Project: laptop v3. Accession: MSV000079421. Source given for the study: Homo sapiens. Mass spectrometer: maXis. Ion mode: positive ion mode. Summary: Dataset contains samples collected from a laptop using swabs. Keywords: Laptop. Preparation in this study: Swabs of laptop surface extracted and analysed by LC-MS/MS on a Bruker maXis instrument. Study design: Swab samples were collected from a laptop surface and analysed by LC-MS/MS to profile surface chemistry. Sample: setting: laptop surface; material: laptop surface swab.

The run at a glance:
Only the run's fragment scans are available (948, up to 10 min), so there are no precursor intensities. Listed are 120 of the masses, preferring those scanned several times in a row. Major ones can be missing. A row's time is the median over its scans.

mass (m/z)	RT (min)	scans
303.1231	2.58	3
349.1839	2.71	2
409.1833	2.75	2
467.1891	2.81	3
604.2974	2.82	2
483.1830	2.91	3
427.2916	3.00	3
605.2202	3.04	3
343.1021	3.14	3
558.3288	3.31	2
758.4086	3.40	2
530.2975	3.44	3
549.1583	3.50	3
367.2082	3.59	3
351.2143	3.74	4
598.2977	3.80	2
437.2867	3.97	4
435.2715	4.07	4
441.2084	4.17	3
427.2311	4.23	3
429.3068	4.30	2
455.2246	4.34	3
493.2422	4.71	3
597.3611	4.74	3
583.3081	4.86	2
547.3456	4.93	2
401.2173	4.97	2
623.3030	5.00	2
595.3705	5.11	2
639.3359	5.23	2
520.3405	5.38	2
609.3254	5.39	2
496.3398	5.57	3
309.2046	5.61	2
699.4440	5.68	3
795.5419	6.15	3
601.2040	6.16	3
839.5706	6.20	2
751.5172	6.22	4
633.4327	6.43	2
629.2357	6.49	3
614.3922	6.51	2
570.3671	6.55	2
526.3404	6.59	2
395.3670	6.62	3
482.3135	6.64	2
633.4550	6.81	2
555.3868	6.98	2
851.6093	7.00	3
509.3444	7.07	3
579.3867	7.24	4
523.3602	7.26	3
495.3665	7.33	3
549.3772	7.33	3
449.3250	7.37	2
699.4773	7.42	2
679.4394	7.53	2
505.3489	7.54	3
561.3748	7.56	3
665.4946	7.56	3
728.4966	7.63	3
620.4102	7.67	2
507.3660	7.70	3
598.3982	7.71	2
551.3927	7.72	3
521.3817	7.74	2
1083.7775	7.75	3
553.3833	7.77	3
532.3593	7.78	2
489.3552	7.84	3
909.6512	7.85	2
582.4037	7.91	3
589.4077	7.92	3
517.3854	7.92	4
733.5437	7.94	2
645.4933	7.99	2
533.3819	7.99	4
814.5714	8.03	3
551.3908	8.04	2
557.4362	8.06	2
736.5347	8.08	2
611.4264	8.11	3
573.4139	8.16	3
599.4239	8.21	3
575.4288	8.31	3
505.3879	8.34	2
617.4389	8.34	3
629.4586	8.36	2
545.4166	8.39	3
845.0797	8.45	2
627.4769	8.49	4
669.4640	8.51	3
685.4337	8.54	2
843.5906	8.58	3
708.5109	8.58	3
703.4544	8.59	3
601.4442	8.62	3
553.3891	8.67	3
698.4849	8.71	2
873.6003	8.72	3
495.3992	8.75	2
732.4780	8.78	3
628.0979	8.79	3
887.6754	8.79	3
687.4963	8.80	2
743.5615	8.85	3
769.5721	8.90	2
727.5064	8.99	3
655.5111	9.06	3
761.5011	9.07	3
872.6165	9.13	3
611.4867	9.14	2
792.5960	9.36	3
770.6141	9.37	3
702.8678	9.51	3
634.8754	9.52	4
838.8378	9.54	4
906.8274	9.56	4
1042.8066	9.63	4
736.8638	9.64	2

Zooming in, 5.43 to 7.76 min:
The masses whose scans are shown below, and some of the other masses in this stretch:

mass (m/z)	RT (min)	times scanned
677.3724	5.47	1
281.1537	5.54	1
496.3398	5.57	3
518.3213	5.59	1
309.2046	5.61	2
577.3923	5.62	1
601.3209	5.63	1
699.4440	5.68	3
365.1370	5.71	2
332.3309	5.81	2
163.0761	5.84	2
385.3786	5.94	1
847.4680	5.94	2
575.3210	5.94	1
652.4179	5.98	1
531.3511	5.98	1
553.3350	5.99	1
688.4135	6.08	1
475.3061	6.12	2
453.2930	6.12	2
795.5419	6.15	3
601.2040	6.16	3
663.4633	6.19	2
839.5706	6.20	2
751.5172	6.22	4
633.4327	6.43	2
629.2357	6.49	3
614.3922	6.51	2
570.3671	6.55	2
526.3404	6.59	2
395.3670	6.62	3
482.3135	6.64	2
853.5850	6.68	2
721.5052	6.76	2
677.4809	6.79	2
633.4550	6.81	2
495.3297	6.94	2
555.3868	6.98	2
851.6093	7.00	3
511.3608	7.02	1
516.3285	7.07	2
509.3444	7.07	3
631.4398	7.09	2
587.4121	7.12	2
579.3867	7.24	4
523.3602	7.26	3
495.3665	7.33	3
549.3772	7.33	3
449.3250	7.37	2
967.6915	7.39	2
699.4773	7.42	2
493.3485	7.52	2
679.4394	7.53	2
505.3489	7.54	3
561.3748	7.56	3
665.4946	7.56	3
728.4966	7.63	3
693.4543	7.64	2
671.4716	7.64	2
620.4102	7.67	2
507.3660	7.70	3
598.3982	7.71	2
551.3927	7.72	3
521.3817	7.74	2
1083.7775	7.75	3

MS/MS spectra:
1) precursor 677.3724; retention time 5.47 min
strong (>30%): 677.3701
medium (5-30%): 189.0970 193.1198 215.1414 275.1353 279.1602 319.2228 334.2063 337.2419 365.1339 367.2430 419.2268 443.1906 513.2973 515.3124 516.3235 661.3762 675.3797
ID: Best ion formula, uncertain: C31H58NaO14+. This scan alone may not settle the call.

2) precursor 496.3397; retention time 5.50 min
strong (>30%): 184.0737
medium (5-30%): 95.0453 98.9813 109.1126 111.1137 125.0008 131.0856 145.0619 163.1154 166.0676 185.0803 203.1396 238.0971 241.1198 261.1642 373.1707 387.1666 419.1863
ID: Composition C24H51NO7P+; not identified further. Likely class: Glycerophospholipids.

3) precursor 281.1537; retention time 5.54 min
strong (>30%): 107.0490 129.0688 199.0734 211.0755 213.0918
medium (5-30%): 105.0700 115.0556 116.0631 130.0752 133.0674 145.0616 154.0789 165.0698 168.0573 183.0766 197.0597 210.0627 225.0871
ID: Composition C19H21O2+; not identified further. This scan alone may not settle the call.

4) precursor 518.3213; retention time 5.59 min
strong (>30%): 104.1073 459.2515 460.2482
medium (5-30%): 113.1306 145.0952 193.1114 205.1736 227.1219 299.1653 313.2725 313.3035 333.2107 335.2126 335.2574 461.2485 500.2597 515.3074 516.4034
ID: Best ion formula, uncertain: C24H50NNaO7P+. This scan alone may not settle the call.

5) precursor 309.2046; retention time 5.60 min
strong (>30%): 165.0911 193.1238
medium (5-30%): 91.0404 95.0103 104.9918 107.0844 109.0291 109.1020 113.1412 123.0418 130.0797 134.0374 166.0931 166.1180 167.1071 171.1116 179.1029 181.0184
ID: Composition C18H29O4+; not identified further. This scan alone may not settle the call.

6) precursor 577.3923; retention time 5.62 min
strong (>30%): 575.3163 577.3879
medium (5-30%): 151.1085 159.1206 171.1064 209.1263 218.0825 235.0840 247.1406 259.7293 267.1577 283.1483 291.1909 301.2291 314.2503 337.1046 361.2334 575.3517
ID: Not annotated.

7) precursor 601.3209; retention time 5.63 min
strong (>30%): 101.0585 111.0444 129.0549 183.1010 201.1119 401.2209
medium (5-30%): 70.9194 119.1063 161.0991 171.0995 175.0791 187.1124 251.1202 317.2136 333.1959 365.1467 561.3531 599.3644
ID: Assigned ions: 201.1119 C10H17O4+, 111.0444 C6H7O2+. [M+H]+ of C30H48O12, probably (AA-BD)3 cyclic, O=C1CCCCC(=O)OCCCCOC(=O)CCCCC(=O)OCCCCOC(=O)CCCCC(=O)OCCCCO1.

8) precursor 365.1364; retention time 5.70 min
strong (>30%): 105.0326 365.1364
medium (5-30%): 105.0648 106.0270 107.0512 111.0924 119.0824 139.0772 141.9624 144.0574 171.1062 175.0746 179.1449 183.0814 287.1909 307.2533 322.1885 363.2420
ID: Best ion formula, uncertain: C20H22NaO5+. This ion alone may not settle the call.

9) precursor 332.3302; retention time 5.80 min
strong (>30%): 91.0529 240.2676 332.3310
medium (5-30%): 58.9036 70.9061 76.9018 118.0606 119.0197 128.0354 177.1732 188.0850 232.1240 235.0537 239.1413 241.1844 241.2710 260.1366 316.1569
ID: [M]+ of C23H42N; a weak lead is Benzyl-dimethyl-tetradecylammonium, CCCCCCCCCCCCCC[N+](C)(C)Cc1ccccc1 or something close to it.

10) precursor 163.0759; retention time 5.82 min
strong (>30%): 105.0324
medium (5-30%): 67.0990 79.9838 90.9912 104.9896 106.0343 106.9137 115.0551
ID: Composition C10H11O2+; not identified further. This scan alone may not settle the call.

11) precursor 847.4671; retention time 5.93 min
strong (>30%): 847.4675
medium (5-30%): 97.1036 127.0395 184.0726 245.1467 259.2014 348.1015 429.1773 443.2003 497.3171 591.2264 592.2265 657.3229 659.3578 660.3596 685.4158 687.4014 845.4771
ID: Mass differences fit C6H10O5 to 685.4158. Fragments with one fitting formula: 127.0395 C6H7O3+.

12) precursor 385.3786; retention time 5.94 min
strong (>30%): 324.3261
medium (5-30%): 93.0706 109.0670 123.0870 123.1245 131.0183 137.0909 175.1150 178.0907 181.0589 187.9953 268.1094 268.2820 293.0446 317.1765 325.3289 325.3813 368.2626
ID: Fragments: 324.3261 C21H42NO+, 93.0706 C7H9+. Best ion formula, uncertain: C23H49N2O2+.

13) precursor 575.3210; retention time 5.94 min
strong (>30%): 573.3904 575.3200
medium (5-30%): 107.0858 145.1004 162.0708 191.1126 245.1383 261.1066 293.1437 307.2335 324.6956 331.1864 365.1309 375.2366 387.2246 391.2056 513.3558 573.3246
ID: Fragments with one fitting formula: 145.1004 C11H13+, 107.0858 C8H11+.

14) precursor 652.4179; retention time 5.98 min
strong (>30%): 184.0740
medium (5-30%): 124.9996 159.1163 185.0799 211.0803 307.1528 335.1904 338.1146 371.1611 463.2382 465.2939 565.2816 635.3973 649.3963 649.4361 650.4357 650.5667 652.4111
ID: Best ion formula, uncertain: C32H63NO10P+. Likely class: Glycerophospholipids.

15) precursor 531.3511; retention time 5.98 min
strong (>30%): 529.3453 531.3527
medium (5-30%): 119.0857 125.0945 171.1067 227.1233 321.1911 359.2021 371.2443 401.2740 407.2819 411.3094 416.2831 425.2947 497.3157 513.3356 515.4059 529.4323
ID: Fragments with one fitting formula: 119.0857 C9H11+.

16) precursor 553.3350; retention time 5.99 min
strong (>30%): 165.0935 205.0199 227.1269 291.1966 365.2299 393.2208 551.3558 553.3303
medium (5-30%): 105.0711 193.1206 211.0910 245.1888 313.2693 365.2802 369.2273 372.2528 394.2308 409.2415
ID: Unassigned.

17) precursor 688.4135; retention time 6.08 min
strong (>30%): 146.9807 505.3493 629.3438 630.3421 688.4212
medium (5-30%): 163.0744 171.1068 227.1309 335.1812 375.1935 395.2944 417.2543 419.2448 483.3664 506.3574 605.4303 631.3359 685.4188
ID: Likely the lipid PC 25:1;O2 (C33H64NO10P, [M+Na]+).

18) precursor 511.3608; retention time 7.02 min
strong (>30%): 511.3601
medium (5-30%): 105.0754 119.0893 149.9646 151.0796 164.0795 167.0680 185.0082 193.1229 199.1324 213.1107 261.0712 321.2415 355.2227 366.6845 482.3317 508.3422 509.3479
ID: No confident match or formula.

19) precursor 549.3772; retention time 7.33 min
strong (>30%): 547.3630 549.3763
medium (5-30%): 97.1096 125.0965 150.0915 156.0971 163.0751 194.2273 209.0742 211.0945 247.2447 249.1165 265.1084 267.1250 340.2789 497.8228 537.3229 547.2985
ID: Best ion formula, uncertain: C32H53O7+.

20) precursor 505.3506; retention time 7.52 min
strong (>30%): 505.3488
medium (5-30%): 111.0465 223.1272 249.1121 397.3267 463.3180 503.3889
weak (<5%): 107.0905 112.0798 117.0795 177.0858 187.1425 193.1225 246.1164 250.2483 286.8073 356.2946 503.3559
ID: Best ion formula, uncertain: C30H49O6+. This scan alone may not settle the call.

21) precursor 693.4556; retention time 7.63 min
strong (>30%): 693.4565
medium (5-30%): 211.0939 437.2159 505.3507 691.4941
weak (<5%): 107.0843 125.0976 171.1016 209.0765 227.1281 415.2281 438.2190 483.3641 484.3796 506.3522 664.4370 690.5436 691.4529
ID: Best ion formula, uncertain: C37H66NaO10+.

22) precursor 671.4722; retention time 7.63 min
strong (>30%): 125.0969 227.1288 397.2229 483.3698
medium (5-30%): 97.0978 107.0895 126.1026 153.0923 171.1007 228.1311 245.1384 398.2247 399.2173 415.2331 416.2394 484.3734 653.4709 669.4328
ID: Best ion formula, uncertain: C37H67O10+.

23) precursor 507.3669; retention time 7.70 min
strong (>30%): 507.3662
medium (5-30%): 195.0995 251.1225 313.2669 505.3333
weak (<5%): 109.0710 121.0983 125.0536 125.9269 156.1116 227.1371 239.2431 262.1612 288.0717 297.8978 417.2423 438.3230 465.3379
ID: Unassigned.

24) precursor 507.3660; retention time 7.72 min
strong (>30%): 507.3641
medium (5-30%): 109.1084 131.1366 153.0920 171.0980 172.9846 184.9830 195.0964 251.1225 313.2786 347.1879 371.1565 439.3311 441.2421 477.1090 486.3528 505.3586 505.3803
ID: Best ion formula, uncertain: C28H52NaO6+. The call may need more than this one scan.

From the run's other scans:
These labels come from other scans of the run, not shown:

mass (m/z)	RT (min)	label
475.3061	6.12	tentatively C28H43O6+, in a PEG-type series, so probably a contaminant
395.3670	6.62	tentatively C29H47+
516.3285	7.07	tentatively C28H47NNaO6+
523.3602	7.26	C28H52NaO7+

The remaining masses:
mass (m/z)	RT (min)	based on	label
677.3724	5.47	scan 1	tentatively C31H58NaO14+
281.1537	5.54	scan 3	probably C19H21O2+
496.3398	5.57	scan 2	C24H51NO7P+
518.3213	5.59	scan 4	tentatively C24H50NNaO7P+
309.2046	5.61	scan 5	probably C18H29O4+
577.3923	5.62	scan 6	unknown
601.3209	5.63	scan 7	likely (AA-BD)3 cyclic, C30H48O12 [M+H]+, usually a lab contaminant
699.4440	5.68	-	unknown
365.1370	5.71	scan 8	tentatively C20H22NaO5+
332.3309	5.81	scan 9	tentatively Benzyl-dimethyl-tetradecylammonium or an isomer, C23H42N [M]+, usually a lab contaminant
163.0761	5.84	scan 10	probably C10H11O2+
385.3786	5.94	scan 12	tentatively C23H49N2O2+
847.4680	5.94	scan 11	unknown
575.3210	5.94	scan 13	unknown
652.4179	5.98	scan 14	tentatively C32H63NO10P+
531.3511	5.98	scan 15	unknown
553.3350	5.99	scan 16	unknown
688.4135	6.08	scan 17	likely PC 25:1;O2, C33H64NO10P [M+Na]+
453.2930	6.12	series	probably an ethoxylated polymer, one of a series with steps of C2H4O
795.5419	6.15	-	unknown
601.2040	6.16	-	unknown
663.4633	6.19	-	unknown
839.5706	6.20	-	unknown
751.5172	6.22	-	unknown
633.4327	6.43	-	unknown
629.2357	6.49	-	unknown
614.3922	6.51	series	probably an ethoxylated polymer, one of a series with steps of C2H4O
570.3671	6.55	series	probably an ethoxylated polymer, one of a series with steps of C2H4O
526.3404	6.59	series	probably an ethoxylated polymer, one of a series with steps of C2H4O
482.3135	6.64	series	probably an ethoxylated polymer, one of a series with steps of C2H4O
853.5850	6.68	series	probably an ethoxylated polymer, one of a series with steps of C2H4O
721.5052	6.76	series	probably an ethoxylated polymer, one of a series with steps of C2H4O
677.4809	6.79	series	probably an ethoxylated polymer, one of a series with steps of C2H4O
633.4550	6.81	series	probably an ethoxylated polymer, one of a series with steps of C2H4O
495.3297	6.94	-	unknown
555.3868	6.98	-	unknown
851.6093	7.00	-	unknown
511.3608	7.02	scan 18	unknown
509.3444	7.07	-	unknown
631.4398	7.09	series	probably an ethoxylated polymer, one of a series with steps of C2H4O
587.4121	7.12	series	probably an ethoxylated polymer, one of a series with steps of C2H4O
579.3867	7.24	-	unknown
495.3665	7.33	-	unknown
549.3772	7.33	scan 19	tentatively C32H53O7+
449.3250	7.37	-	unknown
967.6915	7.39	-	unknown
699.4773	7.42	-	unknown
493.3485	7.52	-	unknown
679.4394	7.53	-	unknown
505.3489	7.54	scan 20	tentatively C30H49O6+
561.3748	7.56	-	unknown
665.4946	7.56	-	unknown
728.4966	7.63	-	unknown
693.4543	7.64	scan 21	tentatively C37H66NaO10+
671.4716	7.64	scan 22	tentatively C37H67O10+
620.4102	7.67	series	probably an ethoxylated polymer, one of a series with steps of C2H4O
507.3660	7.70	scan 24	tentatively C28H52NaO6+
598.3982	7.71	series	probably an ethoxylated polymer, one of a series with steps of C2H4O
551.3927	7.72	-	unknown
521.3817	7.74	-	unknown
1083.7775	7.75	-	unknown